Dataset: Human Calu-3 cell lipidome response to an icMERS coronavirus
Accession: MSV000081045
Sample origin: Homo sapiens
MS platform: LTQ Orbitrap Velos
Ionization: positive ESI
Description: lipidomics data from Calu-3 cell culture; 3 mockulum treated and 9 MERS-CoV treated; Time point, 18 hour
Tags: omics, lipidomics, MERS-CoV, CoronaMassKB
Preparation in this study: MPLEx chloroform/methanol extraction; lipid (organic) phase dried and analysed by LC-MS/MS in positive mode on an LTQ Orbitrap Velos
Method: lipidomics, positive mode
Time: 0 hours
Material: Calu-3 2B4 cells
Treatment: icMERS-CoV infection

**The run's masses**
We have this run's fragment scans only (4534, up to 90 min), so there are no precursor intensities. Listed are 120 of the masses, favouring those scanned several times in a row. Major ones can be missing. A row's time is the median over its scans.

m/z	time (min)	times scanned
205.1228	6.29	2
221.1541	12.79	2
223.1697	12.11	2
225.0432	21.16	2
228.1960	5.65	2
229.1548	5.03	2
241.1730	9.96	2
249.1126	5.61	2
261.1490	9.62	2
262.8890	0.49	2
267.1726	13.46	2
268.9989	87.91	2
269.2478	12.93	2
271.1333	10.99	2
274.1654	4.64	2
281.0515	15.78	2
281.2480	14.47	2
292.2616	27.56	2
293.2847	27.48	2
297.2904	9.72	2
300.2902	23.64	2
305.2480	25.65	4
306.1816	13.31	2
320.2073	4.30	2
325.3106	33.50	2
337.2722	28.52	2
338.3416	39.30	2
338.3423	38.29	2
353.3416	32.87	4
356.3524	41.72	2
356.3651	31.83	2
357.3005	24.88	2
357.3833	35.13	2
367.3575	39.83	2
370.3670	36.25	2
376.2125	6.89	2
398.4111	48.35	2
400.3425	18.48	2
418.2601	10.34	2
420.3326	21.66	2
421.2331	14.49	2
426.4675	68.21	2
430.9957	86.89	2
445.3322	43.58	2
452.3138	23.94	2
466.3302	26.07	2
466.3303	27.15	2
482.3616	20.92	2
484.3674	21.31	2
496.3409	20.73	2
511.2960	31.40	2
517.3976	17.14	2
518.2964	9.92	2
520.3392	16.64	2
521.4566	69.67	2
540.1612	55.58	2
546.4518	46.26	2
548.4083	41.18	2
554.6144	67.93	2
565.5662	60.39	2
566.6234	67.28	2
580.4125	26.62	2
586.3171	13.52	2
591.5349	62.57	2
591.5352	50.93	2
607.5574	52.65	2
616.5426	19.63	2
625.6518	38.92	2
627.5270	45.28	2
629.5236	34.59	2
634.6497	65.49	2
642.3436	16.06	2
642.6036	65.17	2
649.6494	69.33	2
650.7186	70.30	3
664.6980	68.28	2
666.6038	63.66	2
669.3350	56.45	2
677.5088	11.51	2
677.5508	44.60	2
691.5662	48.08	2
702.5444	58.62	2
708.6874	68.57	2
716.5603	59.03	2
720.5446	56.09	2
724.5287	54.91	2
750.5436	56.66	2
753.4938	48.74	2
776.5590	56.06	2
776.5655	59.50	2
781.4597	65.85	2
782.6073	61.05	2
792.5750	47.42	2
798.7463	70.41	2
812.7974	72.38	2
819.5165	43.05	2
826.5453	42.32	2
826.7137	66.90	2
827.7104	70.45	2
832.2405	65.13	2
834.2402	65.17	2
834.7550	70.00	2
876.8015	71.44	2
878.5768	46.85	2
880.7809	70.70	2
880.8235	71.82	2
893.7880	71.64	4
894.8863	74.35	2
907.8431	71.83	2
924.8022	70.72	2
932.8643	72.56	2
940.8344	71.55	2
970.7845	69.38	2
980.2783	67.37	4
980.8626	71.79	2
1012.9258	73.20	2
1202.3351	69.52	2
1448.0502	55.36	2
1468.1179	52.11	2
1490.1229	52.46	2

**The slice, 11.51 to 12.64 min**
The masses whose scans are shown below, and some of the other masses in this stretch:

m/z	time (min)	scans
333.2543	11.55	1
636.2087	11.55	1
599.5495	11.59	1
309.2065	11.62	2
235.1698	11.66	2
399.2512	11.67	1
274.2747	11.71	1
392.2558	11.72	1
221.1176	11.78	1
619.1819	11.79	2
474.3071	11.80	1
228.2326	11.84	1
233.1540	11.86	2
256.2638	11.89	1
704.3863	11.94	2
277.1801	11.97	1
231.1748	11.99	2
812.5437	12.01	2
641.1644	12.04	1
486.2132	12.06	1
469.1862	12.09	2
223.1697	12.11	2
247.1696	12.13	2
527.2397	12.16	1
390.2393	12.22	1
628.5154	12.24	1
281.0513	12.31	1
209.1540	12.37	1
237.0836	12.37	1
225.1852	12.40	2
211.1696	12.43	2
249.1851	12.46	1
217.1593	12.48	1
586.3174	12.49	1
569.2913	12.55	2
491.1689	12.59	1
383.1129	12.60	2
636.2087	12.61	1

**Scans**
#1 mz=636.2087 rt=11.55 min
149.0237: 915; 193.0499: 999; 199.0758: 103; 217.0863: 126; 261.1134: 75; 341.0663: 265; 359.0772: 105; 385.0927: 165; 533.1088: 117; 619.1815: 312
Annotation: Ion C33H34NO12+, likely [M+NH4]+ of C33H30O12; structure open. Estimated probability 0.87.
Peak assignments: 149.0237 = C8H5O3+ | 193.0499 = C10H9O4+ | 199.0758 = C13H11O2+ | 217.0863 = C13H13O3+ | 261.1134 = C15H17O4+ | 341.0663 = C18H13O7+ | 359.0772 = C18H15O8+ | 385.0927 = C20H17O8+ | 533.1088 = C28H21O11+ | 619.1815 = C33H31O12+

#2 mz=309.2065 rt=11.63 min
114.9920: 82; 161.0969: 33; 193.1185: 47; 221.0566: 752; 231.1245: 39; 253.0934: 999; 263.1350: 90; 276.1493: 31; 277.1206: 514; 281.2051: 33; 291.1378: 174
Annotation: The ion is C18H29O4+. A better scan would help confirm this. Much of the strong signal is not assigned to this ion.

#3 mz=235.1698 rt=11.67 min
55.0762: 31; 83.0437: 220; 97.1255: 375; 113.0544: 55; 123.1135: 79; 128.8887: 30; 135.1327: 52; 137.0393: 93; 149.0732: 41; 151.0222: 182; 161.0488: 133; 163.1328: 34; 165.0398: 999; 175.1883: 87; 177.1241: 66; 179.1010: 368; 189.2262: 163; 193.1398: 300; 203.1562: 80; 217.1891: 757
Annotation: The ion is C15H23O2+. A better scan would help confirm this. Much of the strong signal is not assigned to this ion.

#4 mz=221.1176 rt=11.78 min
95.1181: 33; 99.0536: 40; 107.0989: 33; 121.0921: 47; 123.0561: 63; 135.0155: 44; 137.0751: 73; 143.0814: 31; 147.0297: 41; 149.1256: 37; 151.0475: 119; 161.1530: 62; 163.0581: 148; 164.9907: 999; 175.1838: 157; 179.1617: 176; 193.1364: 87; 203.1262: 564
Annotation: The ion is C13H17O3+. A better scan would help confirm this. Much of the strong signal is not assigned to this ion.

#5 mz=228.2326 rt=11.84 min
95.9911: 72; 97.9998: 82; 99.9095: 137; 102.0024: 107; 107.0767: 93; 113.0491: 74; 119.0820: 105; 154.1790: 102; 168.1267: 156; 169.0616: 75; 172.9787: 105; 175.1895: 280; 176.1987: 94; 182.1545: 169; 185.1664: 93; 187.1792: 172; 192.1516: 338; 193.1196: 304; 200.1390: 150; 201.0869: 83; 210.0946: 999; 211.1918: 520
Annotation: Tentative composition C14H30NO+. Much of the strong signal is not assigned to this ion.

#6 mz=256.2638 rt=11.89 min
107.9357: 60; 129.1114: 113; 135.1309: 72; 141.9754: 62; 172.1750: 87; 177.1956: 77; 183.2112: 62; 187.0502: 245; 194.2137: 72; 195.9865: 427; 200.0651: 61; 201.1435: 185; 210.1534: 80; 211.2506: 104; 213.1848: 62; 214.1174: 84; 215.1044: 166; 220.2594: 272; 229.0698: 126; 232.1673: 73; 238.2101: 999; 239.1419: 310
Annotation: Tentative composition C16H34NO+. Much of the strong signal is not assigned to this ion.

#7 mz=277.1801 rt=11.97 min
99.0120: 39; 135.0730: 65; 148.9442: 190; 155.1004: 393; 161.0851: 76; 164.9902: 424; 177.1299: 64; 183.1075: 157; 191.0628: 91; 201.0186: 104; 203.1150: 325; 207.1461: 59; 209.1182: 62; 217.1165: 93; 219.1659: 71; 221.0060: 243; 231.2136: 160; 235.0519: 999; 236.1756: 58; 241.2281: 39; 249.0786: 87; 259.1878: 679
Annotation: The ion is C17H25O3+. A better scan would help confirm this. Much of the strong signal is not assigned to this ion.

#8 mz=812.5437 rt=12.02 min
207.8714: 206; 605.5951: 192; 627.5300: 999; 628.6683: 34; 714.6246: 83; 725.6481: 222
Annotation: Tentative composition C44H79NO10P+. Estimated probability 0.76.

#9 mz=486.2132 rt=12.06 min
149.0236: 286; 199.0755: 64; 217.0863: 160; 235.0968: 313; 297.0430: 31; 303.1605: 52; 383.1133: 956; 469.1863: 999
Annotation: Ion C26H32NO8+, likely [M+NH4]+ of C26H28O8; structure open. Estimated probability 0.79.
Peak assignments: 149.0236 = C8H5O3+ | 199.0755 = C13H11O2+ | 217.0863 = C13H13O3+ | 235.0968 = C13H15O4+ | 303.1605 = C18H23O4+ | 383.1133 = C21H19O7+ | 469.1863 = C26H29O8+
Candidates for C26H28O8 [M+NH4]+, with the chance of each: CC1(C)COC(=O)c2ccc(cc2)C(=O)OCC(C)(C)COC(=O)c2ccc(cc2)C(=O)OC1 0.23 | CC1(C)COC(=O)c2cccc(c2)C(=O)OCC(C)(C)COC(=O)c2cccc(c2)C(=O)OC1 0.20 | CC1(C)COC(=O)c2ccccc2C(=O)OCC(C)(C)COC(=O)c2ccccc2C(=O)OC1 0.17 | O=C1OCCCCCOC(=O)c2ccc(cc2)C(=O)OCCCCCOC(=O)c2ccc1cc2 0.04 | other 0.36

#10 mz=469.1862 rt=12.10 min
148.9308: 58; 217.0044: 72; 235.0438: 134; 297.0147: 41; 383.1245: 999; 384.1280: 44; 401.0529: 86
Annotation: Comes out with scan 9, and the two masses fit one molecule, C26H28O8, as [M+NH4]+ there and [M+H]+ here. The ion is then C26H29O8+.

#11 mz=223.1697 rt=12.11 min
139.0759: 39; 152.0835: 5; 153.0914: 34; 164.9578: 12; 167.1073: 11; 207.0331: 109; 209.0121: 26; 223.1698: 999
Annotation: Likely siloxane background ion. Estimated probability 0.95.

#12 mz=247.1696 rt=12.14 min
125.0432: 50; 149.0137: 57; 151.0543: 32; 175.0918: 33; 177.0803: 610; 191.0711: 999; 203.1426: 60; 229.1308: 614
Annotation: The ion is C16H23O2+. A better scan would help confirm this. Much of the strong signal is not assigned to this ion.

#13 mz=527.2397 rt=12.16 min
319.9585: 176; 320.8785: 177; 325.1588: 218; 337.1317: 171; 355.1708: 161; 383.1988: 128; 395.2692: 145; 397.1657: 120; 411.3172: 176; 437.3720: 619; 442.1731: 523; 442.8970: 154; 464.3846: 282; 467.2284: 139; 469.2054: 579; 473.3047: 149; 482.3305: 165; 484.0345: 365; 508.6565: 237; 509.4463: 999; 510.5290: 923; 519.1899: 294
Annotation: Tentative composition C28H35N2O8+. Another ion of the same compound would help confirm this. Much of the strong signal is not assigned to this ion.

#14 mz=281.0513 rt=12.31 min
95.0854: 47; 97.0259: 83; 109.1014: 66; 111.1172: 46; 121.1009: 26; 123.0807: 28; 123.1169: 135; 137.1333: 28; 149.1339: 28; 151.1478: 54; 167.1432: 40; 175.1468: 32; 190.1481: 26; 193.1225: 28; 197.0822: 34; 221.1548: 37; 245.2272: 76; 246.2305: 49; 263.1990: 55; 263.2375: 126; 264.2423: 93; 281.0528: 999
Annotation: Unknown.

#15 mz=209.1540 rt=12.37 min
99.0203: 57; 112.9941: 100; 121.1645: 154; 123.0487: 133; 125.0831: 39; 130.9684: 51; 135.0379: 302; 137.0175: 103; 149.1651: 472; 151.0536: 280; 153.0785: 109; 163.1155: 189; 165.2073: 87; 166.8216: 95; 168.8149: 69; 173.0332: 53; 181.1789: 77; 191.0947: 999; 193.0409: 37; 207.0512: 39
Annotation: Tentative composition C13H21O2+. A better scan would help confirm this. Much of the strong signal is not assigned to this ion.

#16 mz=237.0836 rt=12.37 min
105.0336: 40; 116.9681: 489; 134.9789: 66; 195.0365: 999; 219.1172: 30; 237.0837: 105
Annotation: Likely inorganic or metal-containing ion. Estimated probability 0.93.

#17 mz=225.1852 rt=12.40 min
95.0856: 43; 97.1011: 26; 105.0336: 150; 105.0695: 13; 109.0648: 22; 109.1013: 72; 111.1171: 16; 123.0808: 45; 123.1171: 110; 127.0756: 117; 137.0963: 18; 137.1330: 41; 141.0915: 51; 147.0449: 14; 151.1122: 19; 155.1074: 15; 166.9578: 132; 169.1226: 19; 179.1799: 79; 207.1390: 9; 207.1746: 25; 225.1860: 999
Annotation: Ion C14H25O2+, likely [M+H]+ of C14H24O2; structure open. Estimated probability 0.96.
Peak assignments: 95.0856 = C7H11+ | 97.1011 = C7H13+ | 105.0695 = C8H9+ | 109.0648 = C7H9O+ | 109.1013 = C8H13+ | 111.1171 = C8H15+ | 123.0808 = C8H11O+ | 123.1171 = C9H15+ | 127.0756 = C7H11O2+ | 137.0963 = C9H13O+ | 137.1330 = C10H17+ | 141.0915 = C8H13O2+ | 151.1122 = C10H15O+ | 155.1074 = C9H15O2+ | 169.1226 = C10H17O2+ | 179.1799 = C13H23+ | 207.1746 = C14H23O+ | 225.1860 = precursor

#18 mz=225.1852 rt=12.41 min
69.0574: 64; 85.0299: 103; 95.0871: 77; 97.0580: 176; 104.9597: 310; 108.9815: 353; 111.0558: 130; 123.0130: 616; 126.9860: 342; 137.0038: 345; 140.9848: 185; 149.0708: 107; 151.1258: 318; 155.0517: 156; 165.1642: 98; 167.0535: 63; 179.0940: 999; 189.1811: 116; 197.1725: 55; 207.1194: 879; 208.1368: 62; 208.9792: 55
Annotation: The ion is C14H25O2+. A better scan would help confirm this. Much of the strong signal is not assigned to this ion.

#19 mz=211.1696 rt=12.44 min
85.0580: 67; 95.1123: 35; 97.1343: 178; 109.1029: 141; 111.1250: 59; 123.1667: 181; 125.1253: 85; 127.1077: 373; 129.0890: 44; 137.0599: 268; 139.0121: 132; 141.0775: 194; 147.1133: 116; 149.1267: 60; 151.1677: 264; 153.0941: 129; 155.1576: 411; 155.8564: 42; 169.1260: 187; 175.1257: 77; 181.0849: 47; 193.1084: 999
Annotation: Tentative composition C13H23O2+. Much of the strong signal is not assigned to this ion.

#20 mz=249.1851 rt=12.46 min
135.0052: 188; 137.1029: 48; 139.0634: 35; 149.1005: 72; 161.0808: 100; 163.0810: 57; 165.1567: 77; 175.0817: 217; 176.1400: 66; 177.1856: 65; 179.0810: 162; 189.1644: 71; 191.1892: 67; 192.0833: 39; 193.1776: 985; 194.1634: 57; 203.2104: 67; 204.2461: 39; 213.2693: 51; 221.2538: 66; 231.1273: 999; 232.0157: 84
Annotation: Tentative composition C16H25O2+. Another ion of the same compound would help confirm this. Much of the strong signal is not assigned to this ion.

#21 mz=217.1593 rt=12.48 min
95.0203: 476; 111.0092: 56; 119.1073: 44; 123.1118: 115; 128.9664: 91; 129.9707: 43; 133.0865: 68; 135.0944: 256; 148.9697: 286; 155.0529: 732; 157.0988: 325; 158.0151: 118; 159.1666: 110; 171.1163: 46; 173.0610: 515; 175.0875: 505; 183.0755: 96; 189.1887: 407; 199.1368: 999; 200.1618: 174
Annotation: The ion is C15H21O+. A better scan would help confirm this. Much of the strong signal is not assigned to this ion.

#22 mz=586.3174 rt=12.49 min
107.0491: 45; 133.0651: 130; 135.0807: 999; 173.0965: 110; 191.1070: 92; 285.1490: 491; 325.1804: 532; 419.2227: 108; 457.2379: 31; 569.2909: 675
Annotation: Tentatively CC(C)(c1ccc(O)cc1)c1ccc(OCC(O)COc2ccc(C(C)(C)c3ccc(OCC4CO4)cc3)cc2)cc1 or a related isomer (C36H40O6, [M+NH4]+). Estimated probability 0.50.
Peak assignments: 107.0491 = C7H7O+ | 133.0651 = C9H9O+ | 135.0807 = C9H11O+ | 173.0965 = C12H13O+ | 191.1070 = C12H15O2+ | 285.1490 = C18H21O3+ | 325.1804 = C21H25O3+ | 419.2227 = C27H31O4+ | 569.2909 = C36H41O6+
Candidates for C36H40O6 [M+NH4]+, with the chance of each: CC(C)(c1ccc(O)cc1)c1ccc(OCC(O)COc2ccc(C(C)(C)c3ccc(OCC4CO4)cc3)cc2)cc1 0.39 | CC1(C)c2ccc(cc2)OCC(O)COc2ccc(cc2)C(C)(C)c2ccc(cc2)OCC(O)COc2ccc1cc2 0.32 | other 0.29

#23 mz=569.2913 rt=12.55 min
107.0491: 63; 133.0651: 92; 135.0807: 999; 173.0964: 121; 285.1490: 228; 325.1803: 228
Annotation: Elutes with scan 22, and the two masses fit one molecule, C36H40O6, as [M+NH4]+ there and [M+H]+ here. Tentatively CC(C)(c1ccc(O)cc1)c1ccc(OCC(O)COc2ccc(C(C)(C)c3ccc(OCC4CO4)cc3)cc2)cc1 or a related isomer (C36H40O6, [M+H]+). Estimated probability 0.51.
Peak assignments: 107.0491 = C7H7O+ | 133.0651 = C9H9O+ | 135.0807 = C9H11O+ | 173.0964 = C12H13O+ | 285.1490 = C18H21O3+ | 325.1803 = C21H25O3+

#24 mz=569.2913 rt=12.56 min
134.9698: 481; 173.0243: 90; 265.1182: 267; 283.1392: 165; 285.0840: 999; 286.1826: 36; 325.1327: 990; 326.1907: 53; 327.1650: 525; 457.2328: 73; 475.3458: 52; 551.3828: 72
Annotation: Appears at about the same time as scan 22, and the two masses fit one molecule, C36H40O6, as [M+NH4]+ there and [M+H]+ here. The ion is then C36H41O6+.

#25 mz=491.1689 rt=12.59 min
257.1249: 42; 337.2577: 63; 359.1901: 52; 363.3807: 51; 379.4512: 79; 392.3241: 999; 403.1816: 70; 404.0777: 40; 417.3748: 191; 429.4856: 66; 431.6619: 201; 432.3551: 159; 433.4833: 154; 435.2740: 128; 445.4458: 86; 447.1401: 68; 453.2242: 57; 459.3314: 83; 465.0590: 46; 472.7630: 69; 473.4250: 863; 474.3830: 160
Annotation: Tentative composition C26H28NaO8+. Another ion of the same compound would help confirm this. Much of the strong signal is not assigned to this ion.

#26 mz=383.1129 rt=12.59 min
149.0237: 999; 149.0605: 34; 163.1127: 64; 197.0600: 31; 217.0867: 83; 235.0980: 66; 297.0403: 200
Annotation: Tentative composition C21H19O7+. Estimated probability 0.64.
Peak assignments: 149.0237 = C8H5O3+ | 217.0867 = C13H13O3+ | 297.0403 = C16H9O6+

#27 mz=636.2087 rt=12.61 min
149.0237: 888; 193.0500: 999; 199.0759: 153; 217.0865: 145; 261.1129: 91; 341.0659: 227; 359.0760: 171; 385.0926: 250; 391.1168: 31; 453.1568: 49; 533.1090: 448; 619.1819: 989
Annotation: Ion C33H34NO12+, likely [M+NH4]+ of C33H30O12; structure open. Estimated probability 0.87.
Peak assignments: 149.0237 = C8H5O3+ | 193.0500 = C10H9O4+ | 199.0759 = C13H11O2+ | 217.0865 = C13H13O3+ | 261.1129 = C15H17O4+ | 341.0659 = C18H13O7+ | 359.0760 = C18H15O8+ | 385.0926 = C20H17O8+ | 453.1568 = C25H25O8+ | 533.1090 = C28H21O11+ | 619.1819 = C33H31O12+

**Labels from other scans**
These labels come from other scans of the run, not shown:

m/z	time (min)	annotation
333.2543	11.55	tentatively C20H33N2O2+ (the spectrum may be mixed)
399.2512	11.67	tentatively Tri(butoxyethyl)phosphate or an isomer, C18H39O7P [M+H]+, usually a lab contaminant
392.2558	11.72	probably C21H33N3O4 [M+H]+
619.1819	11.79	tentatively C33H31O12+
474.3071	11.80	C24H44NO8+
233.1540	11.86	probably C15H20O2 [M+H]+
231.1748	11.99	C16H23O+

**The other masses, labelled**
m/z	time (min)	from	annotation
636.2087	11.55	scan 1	probably C33H30O12 [M+NH4]+
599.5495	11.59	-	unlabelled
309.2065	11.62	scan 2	probably C18H29O4+ (the spectrum may be mixed)
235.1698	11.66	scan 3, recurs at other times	probably C15H23O2+ (the spectrum may be mixed) (perhaps background, or a peak's tail)
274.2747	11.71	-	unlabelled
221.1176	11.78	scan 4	probably C13H17O3+ (the spectrum may be mixed)
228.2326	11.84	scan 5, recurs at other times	tentatively C14H30NO+ (the spectrum may be mixed) (perhaps background, or a peak's tail)
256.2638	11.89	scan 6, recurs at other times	tentatively C16H34NO+ (the spectrum may be mixed) (perhaps background, or a peak's tail)
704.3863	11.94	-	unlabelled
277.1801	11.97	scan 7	probably C17H25O3+ (the spectrum may be mixed)
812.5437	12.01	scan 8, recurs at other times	tentatively C44H79NO10P+ (perhaps background, or a peak's tail)
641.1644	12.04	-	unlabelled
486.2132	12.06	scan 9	probably C26H28O8 [M+NH4]+
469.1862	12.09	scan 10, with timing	probably [M+H]+ of the molecule that gives 486.2132 (C26H28O8)
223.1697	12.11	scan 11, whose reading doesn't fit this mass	unlabelled
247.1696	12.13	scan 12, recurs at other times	probably C16H23O2+ (the spectrum may be mixed) (perhaps background, or a peak's tail)
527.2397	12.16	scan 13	tentatively C28H35N2O8+ (the spectrum may be mixed)
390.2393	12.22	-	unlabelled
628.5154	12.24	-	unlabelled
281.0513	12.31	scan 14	unlabelled
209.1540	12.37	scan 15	tentatively C13H21O2+ (the spectrum may be mixed)
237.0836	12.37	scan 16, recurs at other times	probably an inorganic or metal-containing ion (perhaps background, or a peak's tail)
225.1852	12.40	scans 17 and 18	probably C14H24O2 [M+H]+
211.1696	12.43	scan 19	tentatively C13H23O2+ (the spectrum may be mixed)
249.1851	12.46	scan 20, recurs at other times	tentatively C16H25O2+ (the spectrum may be mixed) (perhaps background, or a peak's tail)
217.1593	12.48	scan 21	probably C15H21O+ (the spectrum may be mixed)
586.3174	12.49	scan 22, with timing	probably [M+NH4]+ of the molecule that gives 569.2913 (C36H40O6), usually a lab contaminant
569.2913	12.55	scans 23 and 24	tentatively CC(C)(c1ccc(O)cc1)c1ccc(OCC(O)COc2ccc(C(C)(C)c3ccc(OCC4CO4)cc3)cc2)cc1 or an isomer, C36H40O6 [M+H]+, usually a lab contaminant
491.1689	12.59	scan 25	tentatively C26H28NaO8+ (the spectrum may be mixed)
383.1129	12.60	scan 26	tentatively C21H19O7+
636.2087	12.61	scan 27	probably C33H30O12 [M+NH4]+

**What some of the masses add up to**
- At 12.06 min, 2 masses probably come from one molecule, C26H28O8: 486.2132 [M+NH4]+ and 469.1862 [M+H]+.
- At 12.55 min, 2 masses probably come from one molecule, tentatively CC(C)(c1ccc(O)cc1)c1ccc(OCC(O)COc2ccc(C(C)(C)c3ccc(OCC4CO4)cc3)cc2)cc1 or an isomer (C36H40O6), usually a lab contaminant: 569.2913 [M+H]+ and 586.3174 [M+NH4]+.